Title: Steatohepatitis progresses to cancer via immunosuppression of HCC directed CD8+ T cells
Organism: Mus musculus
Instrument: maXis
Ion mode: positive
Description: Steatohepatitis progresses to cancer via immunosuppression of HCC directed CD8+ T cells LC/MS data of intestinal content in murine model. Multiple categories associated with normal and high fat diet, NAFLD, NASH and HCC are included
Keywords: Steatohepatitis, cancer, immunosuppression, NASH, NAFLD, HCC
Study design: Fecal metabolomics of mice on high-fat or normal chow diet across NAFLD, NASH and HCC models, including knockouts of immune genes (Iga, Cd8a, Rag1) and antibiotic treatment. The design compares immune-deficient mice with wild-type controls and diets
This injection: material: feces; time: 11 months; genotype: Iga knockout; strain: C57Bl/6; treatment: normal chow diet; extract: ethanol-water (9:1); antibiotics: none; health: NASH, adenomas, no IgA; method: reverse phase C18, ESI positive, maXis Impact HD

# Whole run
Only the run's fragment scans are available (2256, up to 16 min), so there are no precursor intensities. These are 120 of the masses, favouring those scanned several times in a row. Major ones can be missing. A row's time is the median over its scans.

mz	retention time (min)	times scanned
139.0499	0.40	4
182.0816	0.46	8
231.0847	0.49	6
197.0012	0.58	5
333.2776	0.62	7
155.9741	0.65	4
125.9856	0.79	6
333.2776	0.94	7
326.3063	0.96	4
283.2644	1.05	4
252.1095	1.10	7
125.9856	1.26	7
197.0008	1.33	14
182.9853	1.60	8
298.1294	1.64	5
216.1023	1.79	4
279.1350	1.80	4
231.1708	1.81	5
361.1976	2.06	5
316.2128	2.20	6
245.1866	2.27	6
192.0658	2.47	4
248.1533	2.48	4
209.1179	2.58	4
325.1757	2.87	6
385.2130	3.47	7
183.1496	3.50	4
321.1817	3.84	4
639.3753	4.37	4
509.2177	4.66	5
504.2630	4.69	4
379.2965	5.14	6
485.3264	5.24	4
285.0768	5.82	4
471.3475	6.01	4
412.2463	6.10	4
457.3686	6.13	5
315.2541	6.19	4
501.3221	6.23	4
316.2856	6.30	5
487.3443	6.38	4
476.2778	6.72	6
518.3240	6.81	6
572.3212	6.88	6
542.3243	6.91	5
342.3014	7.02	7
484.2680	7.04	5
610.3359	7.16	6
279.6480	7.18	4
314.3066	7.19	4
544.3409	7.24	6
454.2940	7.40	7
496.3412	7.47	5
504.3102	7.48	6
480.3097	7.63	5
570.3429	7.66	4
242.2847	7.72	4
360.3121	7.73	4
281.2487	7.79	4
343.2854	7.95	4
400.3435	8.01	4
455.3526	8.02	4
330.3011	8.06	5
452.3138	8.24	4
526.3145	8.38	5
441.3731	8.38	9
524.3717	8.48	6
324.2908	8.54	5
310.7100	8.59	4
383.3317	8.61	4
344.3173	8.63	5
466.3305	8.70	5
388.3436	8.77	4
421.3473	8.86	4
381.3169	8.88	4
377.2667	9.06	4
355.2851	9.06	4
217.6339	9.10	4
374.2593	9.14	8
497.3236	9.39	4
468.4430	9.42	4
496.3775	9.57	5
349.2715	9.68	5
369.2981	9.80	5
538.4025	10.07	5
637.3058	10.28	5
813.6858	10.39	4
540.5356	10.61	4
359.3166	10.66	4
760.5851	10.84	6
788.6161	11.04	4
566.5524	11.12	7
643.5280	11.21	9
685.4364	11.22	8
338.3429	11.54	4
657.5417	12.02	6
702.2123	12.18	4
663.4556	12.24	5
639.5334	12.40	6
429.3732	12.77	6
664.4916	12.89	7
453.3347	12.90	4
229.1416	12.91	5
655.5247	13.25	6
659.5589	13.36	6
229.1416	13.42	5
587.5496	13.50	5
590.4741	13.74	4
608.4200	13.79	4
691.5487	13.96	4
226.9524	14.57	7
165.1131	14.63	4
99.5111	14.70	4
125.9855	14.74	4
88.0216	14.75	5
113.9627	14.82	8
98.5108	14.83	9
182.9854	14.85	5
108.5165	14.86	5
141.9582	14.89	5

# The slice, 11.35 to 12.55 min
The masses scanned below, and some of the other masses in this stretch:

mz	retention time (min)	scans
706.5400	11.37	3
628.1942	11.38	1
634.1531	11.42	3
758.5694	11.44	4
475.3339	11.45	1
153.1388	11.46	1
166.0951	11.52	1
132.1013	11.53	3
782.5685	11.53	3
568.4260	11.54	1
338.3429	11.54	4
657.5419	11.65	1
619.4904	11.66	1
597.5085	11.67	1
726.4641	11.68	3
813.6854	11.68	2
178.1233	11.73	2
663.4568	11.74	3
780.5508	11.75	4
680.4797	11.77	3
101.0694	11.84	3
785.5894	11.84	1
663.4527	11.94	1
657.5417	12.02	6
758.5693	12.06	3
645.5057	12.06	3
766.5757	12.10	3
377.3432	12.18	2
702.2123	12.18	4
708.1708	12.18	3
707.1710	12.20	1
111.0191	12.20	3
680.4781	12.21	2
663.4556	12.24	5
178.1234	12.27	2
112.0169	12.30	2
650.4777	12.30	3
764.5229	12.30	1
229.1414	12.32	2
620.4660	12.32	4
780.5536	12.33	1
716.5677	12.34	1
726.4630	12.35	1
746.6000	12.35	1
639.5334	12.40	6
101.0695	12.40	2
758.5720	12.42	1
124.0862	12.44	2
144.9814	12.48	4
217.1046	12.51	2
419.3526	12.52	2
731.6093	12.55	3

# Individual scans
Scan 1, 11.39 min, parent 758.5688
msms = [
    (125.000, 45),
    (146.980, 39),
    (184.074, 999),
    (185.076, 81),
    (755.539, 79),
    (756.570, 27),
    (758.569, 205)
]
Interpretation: Tentatively the lipid PC 34:2 (C42H80NO8P, [M+H]+).
Peak assignments:
- 758.569 = precursor
- 184.074 = C5H15NO4P+
- 125.000 = C2H6O4P+

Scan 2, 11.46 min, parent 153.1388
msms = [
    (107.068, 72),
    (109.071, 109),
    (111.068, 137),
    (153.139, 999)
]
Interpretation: Ion formula probably C9H17N2+.

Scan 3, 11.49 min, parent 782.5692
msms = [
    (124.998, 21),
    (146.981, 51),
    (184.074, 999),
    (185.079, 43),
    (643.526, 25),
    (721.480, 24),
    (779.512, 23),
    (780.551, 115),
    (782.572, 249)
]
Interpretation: Ion formula probably C44H81NO8P+. Likely class: Glycerophospholipids.
Peak assignments:
- 782.572 = precursor
- 184.074 = C5H15NO4P+

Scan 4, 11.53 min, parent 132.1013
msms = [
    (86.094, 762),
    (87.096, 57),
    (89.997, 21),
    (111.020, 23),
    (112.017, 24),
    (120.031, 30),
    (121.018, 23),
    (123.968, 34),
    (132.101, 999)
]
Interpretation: Ion formula probably C6H14NO2+. A better scan would help confirm this.

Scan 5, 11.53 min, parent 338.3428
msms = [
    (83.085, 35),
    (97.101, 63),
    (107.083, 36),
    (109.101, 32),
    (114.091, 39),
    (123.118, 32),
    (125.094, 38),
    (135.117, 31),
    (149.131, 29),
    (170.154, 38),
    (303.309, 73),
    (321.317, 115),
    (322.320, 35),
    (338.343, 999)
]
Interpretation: Probably FA 22:1 amide, C22H43NO, as [M+H]+.

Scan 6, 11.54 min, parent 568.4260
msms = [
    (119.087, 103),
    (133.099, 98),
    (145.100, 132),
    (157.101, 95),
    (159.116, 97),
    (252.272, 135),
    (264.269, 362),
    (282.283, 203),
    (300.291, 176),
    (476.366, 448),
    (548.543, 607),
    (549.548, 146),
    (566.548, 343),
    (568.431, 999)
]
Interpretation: By mass alone: 159.116 C12H15+, 157.101 C12H13+, 119.087 C9H11+. No confident formula. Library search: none.

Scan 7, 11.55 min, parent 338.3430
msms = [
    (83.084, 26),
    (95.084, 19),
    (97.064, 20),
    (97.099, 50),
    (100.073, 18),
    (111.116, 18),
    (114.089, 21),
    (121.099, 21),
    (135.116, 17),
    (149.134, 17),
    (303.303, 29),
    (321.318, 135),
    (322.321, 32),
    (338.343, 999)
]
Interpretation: Composition C22H44NO+; not identified further. A better scan would help confirm this.

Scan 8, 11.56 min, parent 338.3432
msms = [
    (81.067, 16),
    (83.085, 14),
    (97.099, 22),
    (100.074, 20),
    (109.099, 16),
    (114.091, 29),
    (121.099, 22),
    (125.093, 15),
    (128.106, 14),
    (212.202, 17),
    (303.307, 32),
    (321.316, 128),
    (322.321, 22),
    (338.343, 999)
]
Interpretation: Tentatively the lipid FA 22:1 amide (C22H43NO, [M+H]+).
Peak assignments:
- 338.343 = precursor
- 321.316 = C22H41O+ (NH3 lost)
- 128.106 = C7H14NO+
- 114.091 = C6H12NO+
- 83.085 = C6H11+

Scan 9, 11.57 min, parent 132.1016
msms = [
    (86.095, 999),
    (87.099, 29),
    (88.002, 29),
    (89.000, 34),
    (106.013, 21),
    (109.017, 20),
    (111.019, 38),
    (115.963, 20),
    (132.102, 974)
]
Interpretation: Composition C6H14NO2+; not identified further. A better scan would help confirm this.

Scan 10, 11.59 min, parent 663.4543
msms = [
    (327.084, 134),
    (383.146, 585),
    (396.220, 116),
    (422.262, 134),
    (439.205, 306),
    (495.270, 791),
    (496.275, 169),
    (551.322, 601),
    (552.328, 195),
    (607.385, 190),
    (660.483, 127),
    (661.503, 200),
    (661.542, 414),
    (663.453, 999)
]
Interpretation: Composition C42H64O4P+; not identified further. A better scan would help confirm this.

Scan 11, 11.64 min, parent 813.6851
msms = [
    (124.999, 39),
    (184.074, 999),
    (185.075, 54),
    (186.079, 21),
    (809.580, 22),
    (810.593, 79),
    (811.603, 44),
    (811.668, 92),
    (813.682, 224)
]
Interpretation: sphingomyelin; SM 42:2;O2; C47H93N2O6P; [M+H]+.
Peak assignments:
- 813.682 = precursor
- 184.074 = C5H15NO4P+

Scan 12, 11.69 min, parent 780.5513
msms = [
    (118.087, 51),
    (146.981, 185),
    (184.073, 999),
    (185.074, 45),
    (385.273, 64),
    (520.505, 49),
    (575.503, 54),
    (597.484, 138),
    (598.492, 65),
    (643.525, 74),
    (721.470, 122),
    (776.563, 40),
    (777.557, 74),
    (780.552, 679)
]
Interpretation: Ion formula probably C42H80NNaO8P+. Likely class: Glycerophospholipids.
Peak assignments:
- 780.552 = precursor
- 520.505 = C32H67NNaO2+
- 146.981 = C2H5NaO4P+
- 118.087 = C5H12NO2+

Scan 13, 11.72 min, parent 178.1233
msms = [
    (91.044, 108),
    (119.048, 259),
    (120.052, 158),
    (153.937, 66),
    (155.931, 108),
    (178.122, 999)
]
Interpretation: Ion formula probably C11H16NO+.

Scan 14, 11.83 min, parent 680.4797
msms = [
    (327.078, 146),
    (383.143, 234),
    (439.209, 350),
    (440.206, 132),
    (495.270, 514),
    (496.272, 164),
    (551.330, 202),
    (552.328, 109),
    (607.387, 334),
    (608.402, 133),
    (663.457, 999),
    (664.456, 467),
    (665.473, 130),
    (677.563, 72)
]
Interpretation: Likely Tris(2,4-di-tert-butylphenyl)phosphate, CC(C)(C)c1ccc(OP(=O)(Oc2ccc(C(C)(C)C)cc2C(C)(C)C)Oc2ccc(C(C)(C)C)cc2C(C)(C)C)c(C(C)(C)C)c1 (C42H63O4P, [M+NH4]+). Likely class: Organic phosphoric acids and derivatives.
Possible structures for C42H63O4P [M+NH4]+ (probability):
- Tris(2,4-di-tert-butylphenyl)phosphate, CC(C)(C)c1ccc(OP(=O)(Oc2ccc(C(C)(C)C)cc2C(C)(C)C)Oc2ccc(C(C)(C)C)cc2C(C)(C)C)c(C(C)(C)C)c1, p=0.82
- not listed, p=0.18
Peak assignments:
- 663.457 = C42H64O4P+ (NH3 lost)
- 608.402 = C38H57O4P+•
- 607.387 = C38H56O4P+ (C4H11N lost)
- 551.330 = C34H48O4P+ (C8H19N lost)
- 383.143 = C22H24O4P+

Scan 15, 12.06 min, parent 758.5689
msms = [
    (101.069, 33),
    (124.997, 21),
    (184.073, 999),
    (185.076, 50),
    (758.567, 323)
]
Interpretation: Level 3: PC 34:2 | C42H80NO8P | [M+H]+. Sum composition; the individual chains are not resolved.
Peak assignments:
- 758.567 = precursor
- 184.073 = C5H15NO4P+

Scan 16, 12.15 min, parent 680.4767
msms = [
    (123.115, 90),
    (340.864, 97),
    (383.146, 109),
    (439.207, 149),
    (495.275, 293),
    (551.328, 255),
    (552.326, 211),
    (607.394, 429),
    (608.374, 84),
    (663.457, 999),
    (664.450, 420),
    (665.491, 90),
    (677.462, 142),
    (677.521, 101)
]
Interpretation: Ion formula probably C42H67NO4P+. A better scan would help confirm this.
Peak assignments:
- 664.450 = C41H63NO4P+ (CH4 lost)
- 663.457 = C42H64O4P+ (NH3 lost)
- 607.394 = C38H56O4P+ (C4H11N lost)
- 552.326 = C33H47NO4P+ (C9H20 lost)
- 551.328 = C34H48O4P+ (C8H19N lost)

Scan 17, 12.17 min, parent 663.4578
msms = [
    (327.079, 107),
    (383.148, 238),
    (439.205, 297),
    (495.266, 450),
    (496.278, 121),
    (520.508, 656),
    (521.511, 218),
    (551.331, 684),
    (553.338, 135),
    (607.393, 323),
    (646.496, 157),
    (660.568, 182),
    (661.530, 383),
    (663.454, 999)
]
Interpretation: Composition C42H64O4P+; not identified further.

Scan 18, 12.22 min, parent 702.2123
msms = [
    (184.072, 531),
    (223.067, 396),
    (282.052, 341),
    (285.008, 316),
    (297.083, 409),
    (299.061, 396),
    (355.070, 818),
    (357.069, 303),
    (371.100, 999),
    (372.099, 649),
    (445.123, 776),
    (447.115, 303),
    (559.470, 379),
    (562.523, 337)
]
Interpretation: Likely siloxane background ion. A better scan would help confirm this.

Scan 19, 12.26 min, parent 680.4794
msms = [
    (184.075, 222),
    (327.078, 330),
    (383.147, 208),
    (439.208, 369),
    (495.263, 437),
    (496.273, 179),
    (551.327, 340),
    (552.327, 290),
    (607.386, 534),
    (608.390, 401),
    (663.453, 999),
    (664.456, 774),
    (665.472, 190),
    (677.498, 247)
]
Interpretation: Ion formula probably C42H67NO4P+.
Peak assignments:
- 664.456 = C42H65O4P+•
- 663.453 = C42H64O4P+ (NH3 lost)
- 608.390 = C37H55NO4P+ (C5H12 lost)
- 552.327 = C33H47NO4P+ (C9H20 lost)
- 551.327 = C34H48O4P+ (C8H19N lost)
- 496.273 = C30H41O4P+•
- 495.263 = C30H40O4P+ (C12H27N lost)
- 184.075 = C12H10NO+

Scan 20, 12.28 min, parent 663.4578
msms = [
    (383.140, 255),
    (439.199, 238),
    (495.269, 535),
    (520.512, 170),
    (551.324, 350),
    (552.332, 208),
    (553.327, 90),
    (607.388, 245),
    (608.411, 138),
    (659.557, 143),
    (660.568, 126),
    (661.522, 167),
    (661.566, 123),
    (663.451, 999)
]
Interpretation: C42H64O4P+; most likely C42H63O4P as [M+H]+. No structure assigned.

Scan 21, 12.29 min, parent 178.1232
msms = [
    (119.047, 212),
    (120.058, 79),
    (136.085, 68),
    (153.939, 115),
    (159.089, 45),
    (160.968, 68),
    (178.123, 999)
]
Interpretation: Composition C11H16NO+; not identified further. A better scan would help confirm this.

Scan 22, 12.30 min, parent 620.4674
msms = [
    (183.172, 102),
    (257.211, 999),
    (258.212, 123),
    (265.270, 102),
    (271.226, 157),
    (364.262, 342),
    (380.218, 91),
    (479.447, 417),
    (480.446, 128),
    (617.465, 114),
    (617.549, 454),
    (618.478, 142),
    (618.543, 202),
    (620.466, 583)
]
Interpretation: Probably PE O-28:1, C33H66NO7P, as [M+H]+.
Peak assignments:
- 620.466 = precursor
- 479.447 = C31H59O3+ (C2H8NO4P lost)
- 380.218 = C17H35NO6P+
- 364.262 = C18H39NO4P+
- 271.226 = C16H31O3+
- 257.211 = C15H29O3+

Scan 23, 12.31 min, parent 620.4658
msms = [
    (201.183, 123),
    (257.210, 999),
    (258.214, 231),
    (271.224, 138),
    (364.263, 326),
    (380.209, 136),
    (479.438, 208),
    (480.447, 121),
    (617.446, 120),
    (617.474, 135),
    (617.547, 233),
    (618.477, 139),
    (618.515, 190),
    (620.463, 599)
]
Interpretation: C33H67NO7P+; most likely C33H66NO7P as [M+H]+. No structure assigned. Likely class: Glycerophospholipids.
Peak assignments:
- 620.463 = precursor
- 364.263 = C18H39NO4P+
- 257.210 = C15H29O3+

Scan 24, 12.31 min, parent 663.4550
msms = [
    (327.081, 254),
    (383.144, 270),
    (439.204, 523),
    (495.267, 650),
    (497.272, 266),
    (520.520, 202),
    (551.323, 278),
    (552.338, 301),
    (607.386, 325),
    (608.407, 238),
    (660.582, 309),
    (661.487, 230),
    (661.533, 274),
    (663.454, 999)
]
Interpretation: C42H64O4P+; most likely C42H63O4P as [M+H]+. No structure assigned.

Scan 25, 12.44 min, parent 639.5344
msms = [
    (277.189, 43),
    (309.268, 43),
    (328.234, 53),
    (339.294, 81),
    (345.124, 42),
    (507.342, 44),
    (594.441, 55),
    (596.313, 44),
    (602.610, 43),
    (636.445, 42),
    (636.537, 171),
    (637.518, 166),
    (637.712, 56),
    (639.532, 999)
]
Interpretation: No confident formula. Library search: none.

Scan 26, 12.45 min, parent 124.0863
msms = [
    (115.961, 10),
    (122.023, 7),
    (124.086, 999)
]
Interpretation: Ion formula probably C6H10N3+. A better scan would help confirm this.

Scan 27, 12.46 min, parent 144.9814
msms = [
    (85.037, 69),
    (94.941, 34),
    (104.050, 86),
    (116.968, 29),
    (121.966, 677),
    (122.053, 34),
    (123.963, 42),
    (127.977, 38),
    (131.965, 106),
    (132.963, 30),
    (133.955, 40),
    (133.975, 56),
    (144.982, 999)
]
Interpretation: Likely inorganic or metal-containing ion.

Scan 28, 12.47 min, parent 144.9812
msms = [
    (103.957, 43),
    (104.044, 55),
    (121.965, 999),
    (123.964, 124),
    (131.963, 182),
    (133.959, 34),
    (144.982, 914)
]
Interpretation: Likely inorganic or metal-containing ion.

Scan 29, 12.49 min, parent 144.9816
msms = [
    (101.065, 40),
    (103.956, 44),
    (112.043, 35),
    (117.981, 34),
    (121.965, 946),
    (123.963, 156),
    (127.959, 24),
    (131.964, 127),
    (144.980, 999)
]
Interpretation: Likely inorganic or metal-containing ion.

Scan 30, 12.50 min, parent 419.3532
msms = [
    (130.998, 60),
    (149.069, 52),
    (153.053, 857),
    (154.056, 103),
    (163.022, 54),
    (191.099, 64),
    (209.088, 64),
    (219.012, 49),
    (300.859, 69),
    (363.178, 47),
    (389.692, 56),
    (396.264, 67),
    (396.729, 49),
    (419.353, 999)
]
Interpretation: Ion formula probably C27H47O3+. A better scan would help confirm this.

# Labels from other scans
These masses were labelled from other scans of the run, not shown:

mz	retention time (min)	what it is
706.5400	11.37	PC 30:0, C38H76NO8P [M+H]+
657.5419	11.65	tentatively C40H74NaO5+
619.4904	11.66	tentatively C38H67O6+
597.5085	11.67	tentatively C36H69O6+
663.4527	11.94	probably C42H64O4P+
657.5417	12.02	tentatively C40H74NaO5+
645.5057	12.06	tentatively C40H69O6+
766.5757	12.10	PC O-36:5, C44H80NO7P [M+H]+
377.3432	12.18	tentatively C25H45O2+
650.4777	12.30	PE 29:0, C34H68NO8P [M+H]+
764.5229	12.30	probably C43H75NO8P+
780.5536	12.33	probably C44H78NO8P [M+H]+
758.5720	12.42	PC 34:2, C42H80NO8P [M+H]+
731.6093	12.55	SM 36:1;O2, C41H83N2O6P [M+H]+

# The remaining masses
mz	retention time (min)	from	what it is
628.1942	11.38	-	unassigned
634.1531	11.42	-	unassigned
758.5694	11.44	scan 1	tentatively PC 34:2, C42H80NO8P [M+H]+
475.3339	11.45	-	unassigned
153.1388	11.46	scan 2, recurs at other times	tentatively C9H17N2+ (perhaps background, or a peak's tail)
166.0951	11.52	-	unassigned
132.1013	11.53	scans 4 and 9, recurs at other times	tentatively C6H14NO2+ (perhaps background, or a peak's tail)
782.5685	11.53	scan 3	tentatively C44H81NO8P+
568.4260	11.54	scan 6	unassigned
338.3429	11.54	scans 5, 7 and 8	likely FA 22:1 amide, C22H43NO [M+H]+, usually a lab contaminant
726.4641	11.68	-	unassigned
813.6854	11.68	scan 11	SM 42:2;O2, C47H93N2O6P [M+H]+
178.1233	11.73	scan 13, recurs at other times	tentatively C11H16NO+ (perhaps background, or a peak's tail)
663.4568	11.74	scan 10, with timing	probably [M+H]+ of the molecule that gives 680.4797 (likely Tris(2,4-di-tert-butylphenyl)phosphate), usually a lab contaminant
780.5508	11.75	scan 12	tentatively C42H80NNaO8P+
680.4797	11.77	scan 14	likely Tris(2,4-di-tert-butylphenyl)phosphate, C42H63O4P [M+NH4]+, usually a lab contaminant
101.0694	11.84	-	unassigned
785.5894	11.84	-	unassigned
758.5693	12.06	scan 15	PC 34:2, C42H80NO8P [M+H]+
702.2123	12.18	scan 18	probably a siloxane background ion
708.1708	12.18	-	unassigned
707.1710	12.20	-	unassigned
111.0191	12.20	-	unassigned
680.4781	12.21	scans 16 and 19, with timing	probably [M+NH4]+ of the molecule that gives 663.4556 (C42H63O4P)
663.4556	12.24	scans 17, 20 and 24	probably C42H63O4P [M+H]+
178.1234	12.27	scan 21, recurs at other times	probably C11H16NO+ (perhaps background, or a peak's tail)
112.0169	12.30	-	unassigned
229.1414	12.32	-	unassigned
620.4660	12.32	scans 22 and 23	likely PE O-28:1, C33H66NO7P [M+H]+
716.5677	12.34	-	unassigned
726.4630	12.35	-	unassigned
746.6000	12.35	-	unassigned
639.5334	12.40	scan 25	unassigned
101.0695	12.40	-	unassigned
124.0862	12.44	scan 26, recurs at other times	tentatively C6H10N3+ (perhaps background, or a peak's tail)
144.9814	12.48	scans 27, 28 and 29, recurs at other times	probably an inorganic or metal-containing ion (perhaps background, or a peak's tail)
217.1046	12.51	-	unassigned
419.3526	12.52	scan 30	tentatively C27H47O3+

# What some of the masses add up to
- At 11.77 min, 2 masses probably come from one molecule, likely Tris(2,4-di-tert-butylphenyl)phosphate (C42H63O4P), usually a lab contaminant: 680.4797 [M+NH4]+ and 663.4568 [M+H]+.
- At 12.24 min, 2 masses probably come from one molecule, C42H63O4P: 663.4556 [M+H]+ and 680.4781 [M+NH4]+.